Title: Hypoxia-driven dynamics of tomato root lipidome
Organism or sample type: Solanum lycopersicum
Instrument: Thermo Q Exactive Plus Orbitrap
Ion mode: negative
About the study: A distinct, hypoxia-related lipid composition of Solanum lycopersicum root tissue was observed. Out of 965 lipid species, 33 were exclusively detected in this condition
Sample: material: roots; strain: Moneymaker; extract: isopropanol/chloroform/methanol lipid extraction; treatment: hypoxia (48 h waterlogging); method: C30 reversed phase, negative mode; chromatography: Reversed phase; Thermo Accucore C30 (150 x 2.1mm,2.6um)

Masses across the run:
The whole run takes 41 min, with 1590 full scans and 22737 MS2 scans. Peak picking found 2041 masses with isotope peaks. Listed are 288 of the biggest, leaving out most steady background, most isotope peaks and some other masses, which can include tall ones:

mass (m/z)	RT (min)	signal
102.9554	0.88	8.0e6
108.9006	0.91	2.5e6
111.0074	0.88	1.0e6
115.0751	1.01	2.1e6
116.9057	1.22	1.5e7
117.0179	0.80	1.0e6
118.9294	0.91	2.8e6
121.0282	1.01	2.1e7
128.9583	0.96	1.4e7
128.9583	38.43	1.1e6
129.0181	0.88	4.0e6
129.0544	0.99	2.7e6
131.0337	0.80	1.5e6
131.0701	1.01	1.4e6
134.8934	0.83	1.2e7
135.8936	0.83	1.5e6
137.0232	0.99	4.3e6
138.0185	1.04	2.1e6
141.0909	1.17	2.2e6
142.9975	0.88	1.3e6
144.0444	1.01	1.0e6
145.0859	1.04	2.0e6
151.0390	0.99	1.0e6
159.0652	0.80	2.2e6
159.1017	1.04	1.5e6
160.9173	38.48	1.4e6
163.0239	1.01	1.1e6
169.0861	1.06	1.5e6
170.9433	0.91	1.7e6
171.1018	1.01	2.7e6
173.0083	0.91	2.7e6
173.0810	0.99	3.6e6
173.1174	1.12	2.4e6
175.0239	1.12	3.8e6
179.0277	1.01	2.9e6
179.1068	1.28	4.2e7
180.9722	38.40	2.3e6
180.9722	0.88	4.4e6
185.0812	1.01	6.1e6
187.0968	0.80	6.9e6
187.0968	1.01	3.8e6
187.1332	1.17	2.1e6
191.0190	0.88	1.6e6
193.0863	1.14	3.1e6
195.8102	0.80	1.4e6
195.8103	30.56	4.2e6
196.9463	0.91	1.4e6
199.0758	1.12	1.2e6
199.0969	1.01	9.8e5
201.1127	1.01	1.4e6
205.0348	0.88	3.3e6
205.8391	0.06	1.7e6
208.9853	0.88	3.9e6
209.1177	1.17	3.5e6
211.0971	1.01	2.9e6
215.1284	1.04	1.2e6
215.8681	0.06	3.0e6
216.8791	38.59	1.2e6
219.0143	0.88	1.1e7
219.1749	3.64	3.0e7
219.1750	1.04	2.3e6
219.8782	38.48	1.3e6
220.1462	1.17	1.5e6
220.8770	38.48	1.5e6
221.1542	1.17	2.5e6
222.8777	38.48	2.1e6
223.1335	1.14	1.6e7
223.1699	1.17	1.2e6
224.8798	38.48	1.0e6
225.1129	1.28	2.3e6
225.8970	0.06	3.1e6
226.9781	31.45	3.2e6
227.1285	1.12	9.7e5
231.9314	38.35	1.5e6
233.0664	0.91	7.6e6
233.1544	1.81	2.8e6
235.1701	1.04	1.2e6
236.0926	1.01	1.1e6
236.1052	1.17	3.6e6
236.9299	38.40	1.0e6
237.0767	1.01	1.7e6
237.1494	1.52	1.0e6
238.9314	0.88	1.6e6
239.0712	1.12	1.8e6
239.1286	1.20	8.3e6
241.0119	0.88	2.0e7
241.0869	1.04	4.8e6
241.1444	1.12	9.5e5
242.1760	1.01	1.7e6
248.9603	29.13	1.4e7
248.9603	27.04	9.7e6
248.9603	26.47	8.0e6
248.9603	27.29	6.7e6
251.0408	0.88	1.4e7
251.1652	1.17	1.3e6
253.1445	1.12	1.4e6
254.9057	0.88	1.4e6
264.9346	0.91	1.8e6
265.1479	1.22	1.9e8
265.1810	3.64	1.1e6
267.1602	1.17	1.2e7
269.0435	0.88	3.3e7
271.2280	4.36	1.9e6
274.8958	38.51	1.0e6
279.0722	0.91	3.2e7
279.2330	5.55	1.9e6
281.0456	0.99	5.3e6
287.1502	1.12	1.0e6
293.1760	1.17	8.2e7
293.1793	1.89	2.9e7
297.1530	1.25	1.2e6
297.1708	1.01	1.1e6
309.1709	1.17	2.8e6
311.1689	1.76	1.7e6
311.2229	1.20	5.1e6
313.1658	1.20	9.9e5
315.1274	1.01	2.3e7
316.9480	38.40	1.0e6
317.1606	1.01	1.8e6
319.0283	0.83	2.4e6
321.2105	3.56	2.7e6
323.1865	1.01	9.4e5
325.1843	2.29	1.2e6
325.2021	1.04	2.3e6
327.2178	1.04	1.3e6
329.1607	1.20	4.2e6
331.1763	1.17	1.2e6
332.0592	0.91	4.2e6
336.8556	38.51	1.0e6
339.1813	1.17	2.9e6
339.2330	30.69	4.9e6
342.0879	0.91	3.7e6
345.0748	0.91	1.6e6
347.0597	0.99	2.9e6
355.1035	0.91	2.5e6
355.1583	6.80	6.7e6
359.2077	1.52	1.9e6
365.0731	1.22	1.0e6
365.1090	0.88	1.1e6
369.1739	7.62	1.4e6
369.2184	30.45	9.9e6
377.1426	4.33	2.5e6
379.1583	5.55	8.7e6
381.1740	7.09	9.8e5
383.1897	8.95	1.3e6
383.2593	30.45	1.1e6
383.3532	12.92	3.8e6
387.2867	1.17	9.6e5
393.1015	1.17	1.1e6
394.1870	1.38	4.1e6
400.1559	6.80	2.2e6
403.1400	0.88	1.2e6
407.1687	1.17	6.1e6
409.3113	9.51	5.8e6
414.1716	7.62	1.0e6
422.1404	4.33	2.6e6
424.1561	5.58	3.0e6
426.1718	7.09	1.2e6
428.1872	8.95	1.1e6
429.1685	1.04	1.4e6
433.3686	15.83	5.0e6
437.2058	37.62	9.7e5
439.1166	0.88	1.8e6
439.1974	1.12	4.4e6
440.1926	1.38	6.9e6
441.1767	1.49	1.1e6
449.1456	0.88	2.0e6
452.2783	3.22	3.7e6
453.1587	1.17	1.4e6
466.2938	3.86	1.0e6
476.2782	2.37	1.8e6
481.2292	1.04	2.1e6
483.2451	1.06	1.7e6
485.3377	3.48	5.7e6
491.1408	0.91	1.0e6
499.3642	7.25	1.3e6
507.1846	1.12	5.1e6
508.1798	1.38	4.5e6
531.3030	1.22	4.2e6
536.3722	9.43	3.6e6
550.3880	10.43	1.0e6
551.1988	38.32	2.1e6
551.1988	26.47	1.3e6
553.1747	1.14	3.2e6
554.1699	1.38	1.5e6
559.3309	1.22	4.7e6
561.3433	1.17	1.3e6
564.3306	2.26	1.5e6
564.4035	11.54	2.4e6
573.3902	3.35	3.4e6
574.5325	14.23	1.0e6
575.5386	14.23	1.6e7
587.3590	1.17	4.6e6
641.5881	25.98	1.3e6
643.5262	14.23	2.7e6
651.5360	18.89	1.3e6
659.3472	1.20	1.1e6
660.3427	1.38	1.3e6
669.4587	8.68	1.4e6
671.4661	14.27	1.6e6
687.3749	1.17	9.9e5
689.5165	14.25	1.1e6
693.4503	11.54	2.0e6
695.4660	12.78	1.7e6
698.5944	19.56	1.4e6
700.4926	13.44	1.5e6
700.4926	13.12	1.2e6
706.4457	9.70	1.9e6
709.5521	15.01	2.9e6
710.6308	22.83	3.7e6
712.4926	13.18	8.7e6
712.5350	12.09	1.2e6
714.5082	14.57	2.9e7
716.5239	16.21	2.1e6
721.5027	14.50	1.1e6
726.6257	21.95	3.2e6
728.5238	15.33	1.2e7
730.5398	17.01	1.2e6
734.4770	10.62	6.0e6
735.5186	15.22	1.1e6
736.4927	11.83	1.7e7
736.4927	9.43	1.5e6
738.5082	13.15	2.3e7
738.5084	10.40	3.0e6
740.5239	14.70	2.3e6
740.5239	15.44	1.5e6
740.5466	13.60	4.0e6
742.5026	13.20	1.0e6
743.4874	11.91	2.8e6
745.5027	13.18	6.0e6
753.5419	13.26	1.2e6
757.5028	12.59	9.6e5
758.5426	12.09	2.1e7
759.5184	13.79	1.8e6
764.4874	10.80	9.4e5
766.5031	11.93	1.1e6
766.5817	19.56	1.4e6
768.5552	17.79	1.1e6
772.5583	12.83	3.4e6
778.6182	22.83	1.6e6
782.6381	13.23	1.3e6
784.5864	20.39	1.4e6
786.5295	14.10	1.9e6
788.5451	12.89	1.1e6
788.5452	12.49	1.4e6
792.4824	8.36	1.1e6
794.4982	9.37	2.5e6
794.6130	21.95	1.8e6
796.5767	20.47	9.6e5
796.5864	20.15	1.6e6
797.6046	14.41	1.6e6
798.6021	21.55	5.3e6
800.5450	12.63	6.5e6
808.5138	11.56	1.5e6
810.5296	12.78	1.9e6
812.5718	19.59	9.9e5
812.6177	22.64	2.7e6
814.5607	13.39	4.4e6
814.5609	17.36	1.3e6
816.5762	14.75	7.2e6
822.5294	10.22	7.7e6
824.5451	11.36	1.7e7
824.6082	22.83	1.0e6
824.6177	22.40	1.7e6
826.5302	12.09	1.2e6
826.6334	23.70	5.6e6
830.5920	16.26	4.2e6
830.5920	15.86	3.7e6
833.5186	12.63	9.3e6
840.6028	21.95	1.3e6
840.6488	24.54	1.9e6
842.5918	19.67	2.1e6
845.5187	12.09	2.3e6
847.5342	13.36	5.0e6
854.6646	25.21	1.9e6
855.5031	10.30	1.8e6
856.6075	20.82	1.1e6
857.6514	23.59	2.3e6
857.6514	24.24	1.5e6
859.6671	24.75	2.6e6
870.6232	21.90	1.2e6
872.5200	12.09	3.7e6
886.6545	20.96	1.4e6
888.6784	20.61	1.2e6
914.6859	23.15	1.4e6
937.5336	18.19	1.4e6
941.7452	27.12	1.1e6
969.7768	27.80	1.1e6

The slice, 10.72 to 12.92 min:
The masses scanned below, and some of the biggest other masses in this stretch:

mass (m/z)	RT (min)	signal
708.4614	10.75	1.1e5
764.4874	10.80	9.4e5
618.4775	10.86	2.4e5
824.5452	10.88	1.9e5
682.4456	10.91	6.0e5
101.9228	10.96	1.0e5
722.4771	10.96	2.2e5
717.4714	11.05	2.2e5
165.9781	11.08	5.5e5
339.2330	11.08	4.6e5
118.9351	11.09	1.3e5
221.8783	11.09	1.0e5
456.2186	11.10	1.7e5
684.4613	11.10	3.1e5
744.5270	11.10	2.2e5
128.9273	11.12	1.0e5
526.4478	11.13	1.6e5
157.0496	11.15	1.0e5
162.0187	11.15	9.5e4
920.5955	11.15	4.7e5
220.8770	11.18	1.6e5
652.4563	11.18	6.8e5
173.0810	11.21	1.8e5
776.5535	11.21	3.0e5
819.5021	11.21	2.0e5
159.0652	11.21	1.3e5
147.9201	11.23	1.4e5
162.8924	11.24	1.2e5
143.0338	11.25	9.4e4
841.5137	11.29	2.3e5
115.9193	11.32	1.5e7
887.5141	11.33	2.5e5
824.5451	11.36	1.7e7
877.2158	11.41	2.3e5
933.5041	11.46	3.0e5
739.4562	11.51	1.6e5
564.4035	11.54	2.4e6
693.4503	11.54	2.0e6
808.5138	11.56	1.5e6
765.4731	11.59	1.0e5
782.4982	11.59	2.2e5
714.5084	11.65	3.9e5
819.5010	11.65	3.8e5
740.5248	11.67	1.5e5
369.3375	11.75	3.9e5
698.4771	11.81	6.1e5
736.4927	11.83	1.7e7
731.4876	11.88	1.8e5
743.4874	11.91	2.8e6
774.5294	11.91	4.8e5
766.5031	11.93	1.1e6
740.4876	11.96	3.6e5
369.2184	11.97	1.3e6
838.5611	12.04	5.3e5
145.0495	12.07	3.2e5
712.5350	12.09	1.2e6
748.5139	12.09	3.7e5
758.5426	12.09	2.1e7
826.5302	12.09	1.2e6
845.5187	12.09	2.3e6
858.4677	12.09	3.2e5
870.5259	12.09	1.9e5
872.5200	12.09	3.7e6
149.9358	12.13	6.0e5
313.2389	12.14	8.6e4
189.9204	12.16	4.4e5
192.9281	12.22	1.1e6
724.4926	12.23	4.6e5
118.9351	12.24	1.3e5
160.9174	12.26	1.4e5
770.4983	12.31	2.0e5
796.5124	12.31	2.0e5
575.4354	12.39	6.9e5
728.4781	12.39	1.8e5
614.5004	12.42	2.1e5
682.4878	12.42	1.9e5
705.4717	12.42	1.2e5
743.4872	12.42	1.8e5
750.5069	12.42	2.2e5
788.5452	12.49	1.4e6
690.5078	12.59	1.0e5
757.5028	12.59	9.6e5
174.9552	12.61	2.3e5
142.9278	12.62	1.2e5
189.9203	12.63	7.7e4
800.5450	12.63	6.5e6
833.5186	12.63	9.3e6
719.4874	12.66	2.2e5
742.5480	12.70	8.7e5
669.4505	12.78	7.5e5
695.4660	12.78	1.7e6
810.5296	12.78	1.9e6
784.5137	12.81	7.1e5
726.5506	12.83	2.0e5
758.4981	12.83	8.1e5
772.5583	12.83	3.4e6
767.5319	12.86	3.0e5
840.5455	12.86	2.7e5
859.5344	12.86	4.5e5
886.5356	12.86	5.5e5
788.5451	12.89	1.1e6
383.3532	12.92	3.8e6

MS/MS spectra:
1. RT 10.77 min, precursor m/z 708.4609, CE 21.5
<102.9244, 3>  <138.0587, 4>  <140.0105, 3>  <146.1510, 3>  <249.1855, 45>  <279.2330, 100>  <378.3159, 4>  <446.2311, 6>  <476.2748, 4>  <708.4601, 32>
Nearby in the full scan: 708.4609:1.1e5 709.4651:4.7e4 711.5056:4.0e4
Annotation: The fragments point to phosphatidylethanolamine: PE 16:3_18:2, C39H68NO8P, [M-H]-.
Assigned peaks: 249.1855 = C16H25O2-; 279.2330 = C18H31O2-; 378.3159 = C27H40N-; 446.2311 = C21H37NO7P-; 708.4601 = precursor

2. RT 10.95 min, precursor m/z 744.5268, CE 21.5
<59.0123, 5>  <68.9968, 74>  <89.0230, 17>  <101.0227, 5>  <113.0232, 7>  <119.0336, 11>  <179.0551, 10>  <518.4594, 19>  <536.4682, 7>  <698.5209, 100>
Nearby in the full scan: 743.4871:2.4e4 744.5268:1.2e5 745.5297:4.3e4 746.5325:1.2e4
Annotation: Ion formula C40H74NO11-; adduct and structure open.

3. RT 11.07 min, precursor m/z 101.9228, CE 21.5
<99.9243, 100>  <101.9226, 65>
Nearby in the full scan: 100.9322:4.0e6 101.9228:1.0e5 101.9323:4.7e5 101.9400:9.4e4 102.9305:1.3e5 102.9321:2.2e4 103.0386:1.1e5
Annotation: Likely inorganic or metal-containing ion. Confidence 0.65. The spectrum may be mixed.

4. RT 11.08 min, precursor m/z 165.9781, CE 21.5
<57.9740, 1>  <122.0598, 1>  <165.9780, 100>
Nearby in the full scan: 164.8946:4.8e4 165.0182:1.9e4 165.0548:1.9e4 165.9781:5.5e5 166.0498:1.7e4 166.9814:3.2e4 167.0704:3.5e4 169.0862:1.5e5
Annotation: Likely inorganic or metal-containing ion. This scan alone may not settle the call. Confidence 0.78.

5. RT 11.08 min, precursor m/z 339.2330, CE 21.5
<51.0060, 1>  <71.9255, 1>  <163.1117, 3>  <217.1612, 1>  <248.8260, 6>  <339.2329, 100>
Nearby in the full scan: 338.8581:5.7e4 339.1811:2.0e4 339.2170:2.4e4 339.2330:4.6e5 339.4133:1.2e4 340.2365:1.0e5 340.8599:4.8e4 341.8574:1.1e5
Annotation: Best ion formula, uncertain: C23H31O2-.

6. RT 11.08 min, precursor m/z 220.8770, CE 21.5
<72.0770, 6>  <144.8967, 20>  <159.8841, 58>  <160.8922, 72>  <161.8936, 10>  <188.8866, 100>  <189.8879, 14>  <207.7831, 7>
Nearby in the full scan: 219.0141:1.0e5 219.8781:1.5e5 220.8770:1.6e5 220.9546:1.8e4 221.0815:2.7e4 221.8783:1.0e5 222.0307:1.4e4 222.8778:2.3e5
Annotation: Likely inorganic or metal-containing ion. Confidence 0.80.

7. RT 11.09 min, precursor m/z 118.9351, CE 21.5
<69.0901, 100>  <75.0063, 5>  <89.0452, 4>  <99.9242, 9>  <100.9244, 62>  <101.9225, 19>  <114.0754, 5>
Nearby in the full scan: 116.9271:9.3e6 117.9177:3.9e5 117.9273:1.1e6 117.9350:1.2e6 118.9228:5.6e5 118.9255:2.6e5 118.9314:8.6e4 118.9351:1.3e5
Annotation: Likely inorganic or metal-containing ion. Confidence 0.80. The spectrum may be mixed.

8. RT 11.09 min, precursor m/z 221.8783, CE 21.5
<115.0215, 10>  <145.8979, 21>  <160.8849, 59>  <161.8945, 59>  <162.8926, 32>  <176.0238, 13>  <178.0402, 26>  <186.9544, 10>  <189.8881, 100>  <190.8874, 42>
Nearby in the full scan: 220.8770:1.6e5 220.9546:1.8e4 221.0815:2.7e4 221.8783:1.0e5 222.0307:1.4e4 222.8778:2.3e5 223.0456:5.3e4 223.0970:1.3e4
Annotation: Likely inorganic or metal-containing ion. Confidence 0.80.

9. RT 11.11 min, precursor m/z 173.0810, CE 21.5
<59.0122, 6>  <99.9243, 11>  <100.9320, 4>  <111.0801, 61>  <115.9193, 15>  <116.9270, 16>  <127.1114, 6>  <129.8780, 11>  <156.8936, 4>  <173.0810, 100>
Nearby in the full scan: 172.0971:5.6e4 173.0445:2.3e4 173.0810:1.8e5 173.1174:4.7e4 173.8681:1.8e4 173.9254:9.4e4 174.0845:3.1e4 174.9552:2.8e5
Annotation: Likely inorganic or metal-containing ion. This scan alone may not settle the call. Confidence 0.78.

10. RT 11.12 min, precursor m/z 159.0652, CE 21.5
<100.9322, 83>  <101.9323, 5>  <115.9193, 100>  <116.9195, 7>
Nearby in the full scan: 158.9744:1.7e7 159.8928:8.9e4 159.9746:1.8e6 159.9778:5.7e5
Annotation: Likely inorganic or metal-containing ion. Confidence 0.80. The spectrum may be mixed.

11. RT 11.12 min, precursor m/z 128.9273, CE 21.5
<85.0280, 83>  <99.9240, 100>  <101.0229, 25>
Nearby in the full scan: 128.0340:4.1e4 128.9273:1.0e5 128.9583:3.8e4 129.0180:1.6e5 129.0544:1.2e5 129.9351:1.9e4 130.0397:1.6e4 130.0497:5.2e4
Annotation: Likely inorganic or metal-containing ion. This scan alone may not settle the call. Confidence 0.78. The spectrum may be mixed.

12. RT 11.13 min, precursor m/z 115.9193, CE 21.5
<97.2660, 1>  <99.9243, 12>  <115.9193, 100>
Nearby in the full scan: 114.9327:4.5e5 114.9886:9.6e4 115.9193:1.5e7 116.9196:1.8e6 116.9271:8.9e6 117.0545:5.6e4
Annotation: Likely inorganic or metal-containing ion. This scan alone may not settle the call. Confidence 0.78.

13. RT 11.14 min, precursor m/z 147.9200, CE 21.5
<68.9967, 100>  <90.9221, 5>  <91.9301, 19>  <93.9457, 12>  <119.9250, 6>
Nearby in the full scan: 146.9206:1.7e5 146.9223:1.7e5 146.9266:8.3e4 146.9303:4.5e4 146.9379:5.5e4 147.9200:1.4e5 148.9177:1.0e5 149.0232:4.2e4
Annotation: Likely inorganic or metal-containing ion. Confidence 0.80.

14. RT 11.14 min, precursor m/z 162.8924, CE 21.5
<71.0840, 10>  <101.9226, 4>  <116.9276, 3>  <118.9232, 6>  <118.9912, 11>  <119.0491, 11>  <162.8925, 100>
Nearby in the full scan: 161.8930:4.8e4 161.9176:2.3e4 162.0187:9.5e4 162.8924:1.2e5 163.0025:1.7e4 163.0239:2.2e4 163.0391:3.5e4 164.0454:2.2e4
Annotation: Likely inorganic or metal-containing ion. This scan alone may not settle the call. Confidence 0.78.

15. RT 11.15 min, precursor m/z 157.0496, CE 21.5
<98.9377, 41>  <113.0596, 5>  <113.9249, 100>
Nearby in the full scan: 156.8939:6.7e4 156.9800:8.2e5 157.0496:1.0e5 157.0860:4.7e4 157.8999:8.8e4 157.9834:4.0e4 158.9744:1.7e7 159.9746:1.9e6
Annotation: Likely inorganic or metal-containing ion. Confidence 0.80. The spectrum may be mixed.

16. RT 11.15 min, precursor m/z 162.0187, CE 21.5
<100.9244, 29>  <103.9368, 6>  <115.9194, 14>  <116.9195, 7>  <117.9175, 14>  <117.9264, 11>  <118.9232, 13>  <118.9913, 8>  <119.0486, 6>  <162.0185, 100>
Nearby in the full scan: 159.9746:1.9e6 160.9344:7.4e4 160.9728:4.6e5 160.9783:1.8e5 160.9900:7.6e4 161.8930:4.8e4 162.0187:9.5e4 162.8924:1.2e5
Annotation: Likely inorganic or metal-containing ion. Confidence 0.80. The spectrum may be mixed.

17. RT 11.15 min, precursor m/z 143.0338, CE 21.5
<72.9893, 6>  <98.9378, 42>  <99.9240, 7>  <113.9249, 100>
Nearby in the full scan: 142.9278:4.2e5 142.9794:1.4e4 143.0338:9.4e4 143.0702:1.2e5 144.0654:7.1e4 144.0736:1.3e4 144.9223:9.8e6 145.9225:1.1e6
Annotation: Likely inorganic or metal-containing ion. Confidence 0.80. The spectrum may be mixed.

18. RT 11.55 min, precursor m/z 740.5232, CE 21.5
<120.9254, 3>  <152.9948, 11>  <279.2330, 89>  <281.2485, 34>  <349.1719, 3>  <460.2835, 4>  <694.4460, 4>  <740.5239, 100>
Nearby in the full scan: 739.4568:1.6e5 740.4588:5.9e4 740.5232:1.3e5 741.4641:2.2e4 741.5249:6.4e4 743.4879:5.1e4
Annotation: C41H75NO8P-; most likely C41H76NO8P as [M-H]-. No structure assigned. Confidence 0.99. Class: Glycerophospholipids.
Assigned peaks: 152.9948 = C3H6O5P-; 279.2330 = C18H31O2-; 281.2485 = C18H33O2-; 460.2835 = C23H43NO6P-; 740.5239 = precursor

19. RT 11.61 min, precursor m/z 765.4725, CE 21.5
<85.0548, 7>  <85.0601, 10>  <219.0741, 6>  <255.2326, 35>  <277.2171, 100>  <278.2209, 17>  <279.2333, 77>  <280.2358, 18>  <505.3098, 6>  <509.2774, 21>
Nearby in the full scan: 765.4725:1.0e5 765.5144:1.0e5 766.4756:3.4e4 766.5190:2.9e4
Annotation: C42H70O10P-; most likely C42H71O10P as [M-H]-. No structure assigned. Confidence 0.98. Class: Glycerophospholipids.
Assigned peaks: 255.2326 = C16H31O2-; 277.2171 = C18H29O2-; 279.2333 = C18H31O2-; 505.3098 = C29H46O5P-

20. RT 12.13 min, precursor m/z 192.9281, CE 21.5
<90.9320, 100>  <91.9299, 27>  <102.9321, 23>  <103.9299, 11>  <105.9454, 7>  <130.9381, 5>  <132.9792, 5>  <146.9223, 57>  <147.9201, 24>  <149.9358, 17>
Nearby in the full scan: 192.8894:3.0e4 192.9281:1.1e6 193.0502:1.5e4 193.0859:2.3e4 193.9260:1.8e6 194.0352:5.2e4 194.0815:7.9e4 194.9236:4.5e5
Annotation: Likely inorganic or metal-containing ion. Confidence 0.80.

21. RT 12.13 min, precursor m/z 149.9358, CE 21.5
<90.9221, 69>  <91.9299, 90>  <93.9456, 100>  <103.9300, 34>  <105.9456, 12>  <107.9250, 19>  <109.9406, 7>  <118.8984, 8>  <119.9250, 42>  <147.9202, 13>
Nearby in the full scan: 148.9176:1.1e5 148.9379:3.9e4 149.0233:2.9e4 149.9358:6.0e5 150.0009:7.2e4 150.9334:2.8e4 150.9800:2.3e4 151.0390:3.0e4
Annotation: Likely inorganic or metal-containing ion. Confidence 0.80.

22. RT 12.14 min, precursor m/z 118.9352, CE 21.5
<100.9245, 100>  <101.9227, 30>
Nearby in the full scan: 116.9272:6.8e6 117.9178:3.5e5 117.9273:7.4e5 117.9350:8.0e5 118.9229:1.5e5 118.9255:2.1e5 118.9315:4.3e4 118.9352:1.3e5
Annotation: Likely inorganic or metal-containing ion. This scan alone may not settle the call. Confidence 0.78. The spectrum may be mixed.

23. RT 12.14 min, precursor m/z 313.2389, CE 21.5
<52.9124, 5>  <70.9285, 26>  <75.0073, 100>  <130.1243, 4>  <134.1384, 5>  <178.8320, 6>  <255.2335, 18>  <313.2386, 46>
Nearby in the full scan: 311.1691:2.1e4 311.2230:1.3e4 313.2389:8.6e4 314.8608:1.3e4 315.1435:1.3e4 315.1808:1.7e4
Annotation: Best ion formula, uncertain: C18H33O4-.

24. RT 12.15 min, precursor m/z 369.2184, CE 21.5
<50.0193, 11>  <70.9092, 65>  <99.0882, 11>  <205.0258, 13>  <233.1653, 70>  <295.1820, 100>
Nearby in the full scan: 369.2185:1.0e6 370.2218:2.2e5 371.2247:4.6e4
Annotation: Best ion formula, uncertain: C22H29N2O3-. This scan alone may not settle the call. Confidence 0.82.
Assigned peaks: 233.1653 = C14H21N2O- loss of C8H8O2; 295.1820 = C19H23N2O- loss of C3H6O2

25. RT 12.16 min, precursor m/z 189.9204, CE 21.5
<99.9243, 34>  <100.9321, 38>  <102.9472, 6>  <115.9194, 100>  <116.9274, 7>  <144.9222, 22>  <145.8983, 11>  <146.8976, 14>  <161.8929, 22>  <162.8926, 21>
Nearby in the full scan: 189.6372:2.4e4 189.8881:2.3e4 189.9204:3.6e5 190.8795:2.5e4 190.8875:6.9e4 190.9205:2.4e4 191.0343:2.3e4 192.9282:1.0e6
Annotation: Likely inorganic or metal-containing ion. Confidence 0.80.

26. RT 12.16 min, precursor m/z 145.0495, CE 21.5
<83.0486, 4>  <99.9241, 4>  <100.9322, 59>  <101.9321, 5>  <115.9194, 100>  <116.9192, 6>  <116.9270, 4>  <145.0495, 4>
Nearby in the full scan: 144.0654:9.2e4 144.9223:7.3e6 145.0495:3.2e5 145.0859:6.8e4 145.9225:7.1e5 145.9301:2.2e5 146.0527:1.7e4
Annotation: Likely inorganic or metal-containing ion. Confidence 0.80. The spectrum may be mixed.

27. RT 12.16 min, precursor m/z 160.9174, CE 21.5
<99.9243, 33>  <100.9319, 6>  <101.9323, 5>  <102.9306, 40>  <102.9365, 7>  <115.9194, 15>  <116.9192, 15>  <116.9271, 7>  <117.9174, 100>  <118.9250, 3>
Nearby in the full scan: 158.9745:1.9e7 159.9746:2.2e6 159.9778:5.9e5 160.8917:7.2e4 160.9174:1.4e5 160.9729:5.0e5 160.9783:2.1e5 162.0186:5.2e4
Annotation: Likely inorganic or metal-containing ion. Confidence 0.80. The spectrum may be mixed.

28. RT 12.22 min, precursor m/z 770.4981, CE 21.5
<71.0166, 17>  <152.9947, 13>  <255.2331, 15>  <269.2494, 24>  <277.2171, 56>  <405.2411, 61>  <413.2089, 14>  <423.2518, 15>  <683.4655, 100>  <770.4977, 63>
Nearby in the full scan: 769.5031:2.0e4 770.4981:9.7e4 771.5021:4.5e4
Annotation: The fragments point to phosphatidylserine: PS 17:0_18:3, C41H74NO10P, [M-H]-.
Assigned peaks: 255.2331 = C16H31O2-; 269.2494 = C17H33O2-; 277.2171 = C18H29O2-; 405.2411 = C20H38O6P-; 413.2089 = C21H34O6P-; 423.2518 = C20H40O7P-; 683.4655 = C38H68O8P- loss of C3H5NO2; 770.4977 = precursor

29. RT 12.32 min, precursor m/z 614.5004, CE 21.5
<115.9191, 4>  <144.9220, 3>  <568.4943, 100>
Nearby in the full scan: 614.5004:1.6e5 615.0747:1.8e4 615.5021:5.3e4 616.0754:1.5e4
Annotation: Ion formula C35H68NO7-; adduct and structure open. Confidence 0.96.
Assigned peaks: 568.4943 = C34H66NO5- loss of CH2O2

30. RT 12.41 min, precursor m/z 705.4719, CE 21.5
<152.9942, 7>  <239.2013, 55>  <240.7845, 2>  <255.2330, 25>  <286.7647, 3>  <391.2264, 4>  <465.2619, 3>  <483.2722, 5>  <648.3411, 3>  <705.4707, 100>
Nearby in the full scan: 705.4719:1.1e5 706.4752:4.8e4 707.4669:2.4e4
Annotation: C37H70O10P-; most likely C37H71O10P as [M-H]-. No structure assigned. Confidence 0.99. Class: Glycerophospholipids.
Assigned peaks: 239.2013 = C15H27O2-; 255.2330 = C16H31O2-; 391.2264 = C19H36O6P-; 465.2619 = C22H42O8P-; 483.2722 = C22H44O9P-; 705.4707 = precursor

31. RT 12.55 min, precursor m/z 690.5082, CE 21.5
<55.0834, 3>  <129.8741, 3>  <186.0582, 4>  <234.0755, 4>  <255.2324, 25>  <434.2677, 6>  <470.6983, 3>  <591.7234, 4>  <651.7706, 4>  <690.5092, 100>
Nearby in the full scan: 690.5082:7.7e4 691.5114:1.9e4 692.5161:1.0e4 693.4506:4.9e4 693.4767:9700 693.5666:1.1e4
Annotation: Ion formula C37H73NO8P-; adduct and structure open. Confidence 1.00.
Assigned peaks: 234.0755 = C5H17NO7P-; 255.2324 = C16H31O2-; 434.2677 = C21H41NO6P-; 690.5092 = precursor

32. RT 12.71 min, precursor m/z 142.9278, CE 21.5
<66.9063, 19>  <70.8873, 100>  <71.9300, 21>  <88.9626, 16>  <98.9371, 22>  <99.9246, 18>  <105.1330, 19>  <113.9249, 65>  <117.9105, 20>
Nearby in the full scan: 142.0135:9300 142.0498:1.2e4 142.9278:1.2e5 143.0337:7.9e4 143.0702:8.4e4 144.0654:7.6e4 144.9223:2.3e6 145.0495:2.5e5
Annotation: Likely inorganic or metal-containing ion. Confidence 0.65. The spectrum may be mixed.

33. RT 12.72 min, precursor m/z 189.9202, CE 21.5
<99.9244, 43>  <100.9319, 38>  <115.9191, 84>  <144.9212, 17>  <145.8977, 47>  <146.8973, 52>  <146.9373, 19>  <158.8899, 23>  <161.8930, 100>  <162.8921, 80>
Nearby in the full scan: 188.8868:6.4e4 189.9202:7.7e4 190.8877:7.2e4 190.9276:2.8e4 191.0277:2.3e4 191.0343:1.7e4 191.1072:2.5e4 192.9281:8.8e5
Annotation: Likely inorganic or metal-containing ion. Confidence 0.80.

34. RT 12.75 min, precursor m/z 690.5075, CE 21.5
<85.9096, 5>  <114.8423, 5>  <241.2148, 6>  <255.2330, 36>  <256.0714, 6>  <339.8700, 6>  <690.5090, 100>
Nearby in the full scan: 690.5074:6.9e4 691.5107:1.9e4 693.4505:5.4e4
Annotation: Tentatively the lipid PE 32:0 (C37H74NO8P, [M-H]-). Confidence 0.61.
Assigned peaks: 255.2330 = C16H31O2-; 690.5090 = precursor

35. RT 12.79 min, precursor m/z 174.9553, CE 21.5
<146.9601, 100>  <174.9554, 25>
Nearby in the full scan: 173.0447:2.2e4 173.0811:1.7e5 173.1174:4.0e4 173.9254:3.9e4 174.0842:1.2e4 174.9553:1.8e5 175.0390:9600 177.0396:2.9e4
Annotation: Likely inorganic or metal-containing ion. This scan alone may not settle the call. Confidence 0.78.

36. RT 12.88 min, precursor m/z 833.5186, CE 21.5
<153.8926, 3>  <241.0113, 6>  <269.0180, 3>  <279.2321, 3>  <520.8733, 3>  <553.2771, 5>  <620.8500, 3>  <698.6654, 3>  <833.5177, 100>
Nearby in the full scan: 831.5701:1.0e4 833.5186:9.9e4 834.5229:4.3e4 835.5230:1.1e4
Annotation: C43H78O13P-; most likely C43H79O13P as [M-H]-. No structure assigned. Confidence 0.82.
Assigned peaks: 241.0113 = C6H10O8P-; 279.2321 = C18H31O2-; 553.2771 = C25H46O11P-; 833.5177 = precursor

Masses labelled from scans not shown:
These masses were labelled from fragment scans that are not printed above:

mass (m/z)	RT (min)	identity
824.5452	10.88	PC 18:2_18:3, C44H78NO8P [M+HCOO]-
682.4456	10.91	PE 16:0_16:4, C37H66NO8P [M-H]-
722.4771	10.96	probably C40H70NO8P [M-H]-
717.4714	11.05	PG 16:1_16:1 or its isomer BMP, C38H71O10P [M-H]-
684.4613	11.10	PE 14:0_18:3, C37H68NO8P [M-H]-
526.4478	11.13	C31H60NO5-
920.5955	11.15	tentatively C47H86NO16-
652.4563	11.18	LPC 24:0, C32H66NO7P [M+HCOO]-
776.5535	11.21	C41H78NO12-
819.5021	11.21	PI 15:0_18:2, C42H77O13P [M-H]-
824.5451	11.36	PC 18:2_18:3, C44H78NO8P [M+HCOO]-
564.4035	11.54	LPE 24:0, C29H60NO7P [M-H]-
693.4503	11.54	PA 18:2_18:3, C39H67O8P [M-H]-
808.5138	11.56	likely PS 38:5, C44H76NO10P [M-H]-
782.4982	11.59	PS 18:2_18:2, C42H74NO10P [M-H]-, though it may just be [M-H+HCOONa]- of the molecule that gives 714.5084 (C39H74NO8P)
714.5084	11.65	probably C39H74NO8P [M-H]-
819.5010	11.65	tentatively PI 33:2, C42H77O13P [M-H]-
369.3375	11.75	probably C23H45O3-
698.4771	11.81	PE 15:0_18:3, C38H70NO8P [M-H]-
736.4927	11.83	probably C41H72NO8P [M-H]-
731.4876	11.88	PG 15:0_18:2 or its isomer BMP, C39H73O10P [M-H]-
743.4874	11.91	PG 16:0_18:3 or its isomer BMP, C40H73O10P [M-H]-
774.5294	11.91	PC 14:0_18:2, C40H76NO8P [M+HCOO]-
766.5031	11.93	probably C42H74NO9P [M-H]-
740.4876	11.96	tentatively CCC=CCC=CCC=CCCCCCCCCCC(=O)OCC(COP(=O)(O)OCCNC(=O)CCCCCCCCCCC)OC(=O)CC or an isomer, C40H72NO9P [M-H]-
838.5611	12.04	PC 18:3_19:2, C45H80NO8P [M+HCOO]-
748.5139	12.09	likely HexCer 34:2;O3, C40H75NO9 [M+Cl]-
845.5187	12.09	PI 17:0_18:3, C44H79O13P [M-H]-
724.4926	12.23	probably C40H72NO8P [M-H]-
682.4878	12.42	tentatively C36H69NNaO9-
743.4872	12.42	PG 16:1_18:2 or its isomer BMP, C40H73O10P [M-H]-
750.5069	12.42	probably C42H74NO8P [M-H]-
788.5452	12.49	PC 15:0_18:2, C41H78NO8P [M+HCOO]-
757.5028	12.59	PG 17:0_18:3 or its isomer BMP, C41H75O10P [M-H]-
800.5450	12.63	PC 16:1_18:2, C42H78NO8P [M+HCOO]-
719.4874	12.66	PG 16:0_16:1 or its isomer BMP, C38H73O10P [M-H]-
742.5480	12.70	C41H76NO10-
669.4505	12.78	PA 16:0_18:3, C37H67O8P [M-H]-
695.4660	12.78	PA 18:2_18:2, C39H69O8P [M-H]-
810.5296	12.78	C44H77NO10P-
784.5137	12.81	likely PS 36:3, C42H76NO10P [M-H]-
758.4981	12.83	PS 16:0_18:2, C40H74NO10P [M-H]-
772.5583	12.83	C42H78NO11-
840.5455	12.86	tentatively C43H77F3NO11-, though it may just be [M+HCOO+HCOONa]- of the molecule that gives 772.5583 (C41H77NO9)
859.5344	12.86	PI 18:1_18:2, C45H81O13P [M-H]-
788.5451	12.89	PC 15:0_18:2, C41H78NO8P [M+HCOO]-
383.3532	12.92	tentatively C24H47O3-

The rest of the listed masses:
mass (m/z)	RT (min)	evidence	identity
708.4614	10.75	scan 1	PE 16:3_18:2, C39H68NO8P [M-H]-
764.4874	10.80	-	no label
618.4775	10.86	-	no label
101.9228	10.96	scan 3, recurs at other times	probably an inorganic or metal-containing ion (perhaps background, or a peak's tail)
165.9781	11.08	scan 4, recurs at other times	probably an inorganic or metal-containing ion (perhaps background, or a peak's tail)
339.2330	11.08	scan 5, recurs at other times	tentatively C23H31O2- (perhaps background, or a peak's tail)
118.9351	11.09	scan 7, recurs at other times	probably an inorganic or metal-containing ion (perhaps background, or a peak's tail)
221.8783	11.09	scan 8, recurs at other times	probably an inorganic or metal-containing ion (perhaps background, or a peak's tail)
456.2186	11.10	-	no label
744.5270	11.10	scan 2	probably C40H74NO11-
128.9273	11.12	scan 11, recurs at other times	probably an inorganic or metal-containing ion (perhaps background, or a peak's tail)
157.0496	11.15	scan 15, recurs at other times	probably an inorganic or metal-containing ion (perhaps background, or a peak's tail)
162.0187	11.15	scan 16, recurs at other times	probably an inorganic or metal-containing ion (perhaps background, or a peak's tail)
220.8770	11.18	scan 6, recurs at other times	probably an inorganic or metal-containing ion (perhaps background, or a peak's tail)
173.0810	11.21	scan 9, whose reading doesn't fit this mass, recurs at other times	no label (perhaps background, or a peak's tail)
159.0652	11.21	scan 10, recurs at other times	probably an inorganic or metal-containing ion (perhaps background, or a peak's tail)
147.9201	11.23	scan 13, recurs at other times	probably an inorganic or metal-containing ion (perhaps background, or a peak's tail)
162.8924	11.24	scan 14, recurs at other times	probably an inorganic or metal-containing ion (perhaps background, or a peak's tail)
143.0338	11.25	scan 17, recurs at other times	probably an inorganic or metal-containing ion (perhaps background, or a peak's tail)
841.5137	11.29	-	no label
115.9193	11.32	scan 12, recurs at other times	probably an inorganic or metal-containing ion (perhaps background, or a peak's tail)
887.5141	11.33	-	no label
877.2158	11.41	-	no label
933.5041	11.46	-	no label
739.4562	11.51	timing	probably [M+HCOO]- of the molecule that gives 693.4503 (PA 18:2_18:3)
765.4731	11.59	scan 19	probably C42H71O10P [M-H]-
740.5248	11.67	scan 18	probably C41H76NO8P [M-H]-
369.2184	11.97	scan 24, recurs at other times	tentatively C22H29N2O3- (perhaps background, or a peak's tail)
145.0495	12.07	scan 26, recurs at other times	probably an inorganic or metal-containing ion (perhaps background, or a peak's tail)
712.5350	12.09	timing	probably [M-H]- of the molecule that gives 748.5139 (likely HexCer 34:2;O3)
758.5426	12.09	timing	probably [M+HCOO]- of the molecule that gives 748.5139 (likely HexCer 34:2;O3)
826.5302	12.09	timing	probably [M+CF3COO]- of the molecule that gives 748.5139 (likely HexCer 34:2;O3)
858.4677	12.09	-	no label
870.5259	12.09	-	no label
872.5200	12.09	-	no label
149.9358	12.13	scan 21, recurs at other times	probably an inorganic or metal-containing ion (perhaps background, or a peak's tail)
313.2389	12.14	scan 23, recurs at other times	tentatively C18H33O4- (perhaps background, or a peak's tail)
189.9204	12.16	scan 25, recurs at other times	probably an inorganic or metal-containing ion (perhaps background, or a peak's tail)
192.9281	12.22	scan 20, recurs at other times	probably an inorganic or metal-containing ion (perhaps background, or a peak's tail)
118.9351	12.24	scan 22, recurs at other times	probably an inorganic or metal-containing ion (perhaps background, or a peak's tail)
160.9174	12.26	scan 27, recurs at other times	probably an inorganic or metal-containing ion (perhaps background, or a peak's tail)
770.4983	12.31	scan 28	PS 17:0_18:3, C41H74NO10P [M-H]-
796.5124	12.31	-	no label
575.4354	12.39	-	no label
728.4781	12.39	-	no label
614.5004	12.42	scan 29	C35H68NO7-
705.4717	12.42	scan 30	probably C37H71O10P [M-H]-
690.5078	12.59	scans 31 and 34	tentatively PE 32:0, C37H74NO8P [M-H]-
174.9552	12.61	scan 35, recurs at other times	probably an inorganic or metal-containing ion (perhaps background, or a peak's tail)
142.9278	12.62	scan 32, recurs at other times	probably an inorganic or metal-containing ion (perhaps background, or a peak's tail)
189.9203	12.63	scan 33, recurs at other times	probably an inorganic or metal-containing ion (perhaps background, or a peak's tail)
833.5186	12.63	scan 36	probably C43H79O13P [M-H]-
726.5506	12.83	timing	probably [M-H]- of the molecule that gives 772.5583 (C41H77NO9)
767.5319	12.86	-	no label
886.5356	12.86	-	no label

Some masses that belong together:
- At 11.54 min, 2 masses probably come from one molecule, PA 18:2_18:3 (C39H67O8P): 693.4503 [M-H]- and 739.4562 [M+HCOO]-.
- At 12.09 min, 4 masses probably come from one molecule, likely HexCer 34:2;O3 (C40H75NO9): 748.5139 [M+Cl]-, 712.5350 [M-H]-, 758.5426 [M+HCOO]- and 826.5302 [M+CF3COO]-.
- At 12.83 min, 2 masses probably come from one molecule, C41H77NO9: 772.5583 [M+HCOO]- and 726.5506 [M-H]-.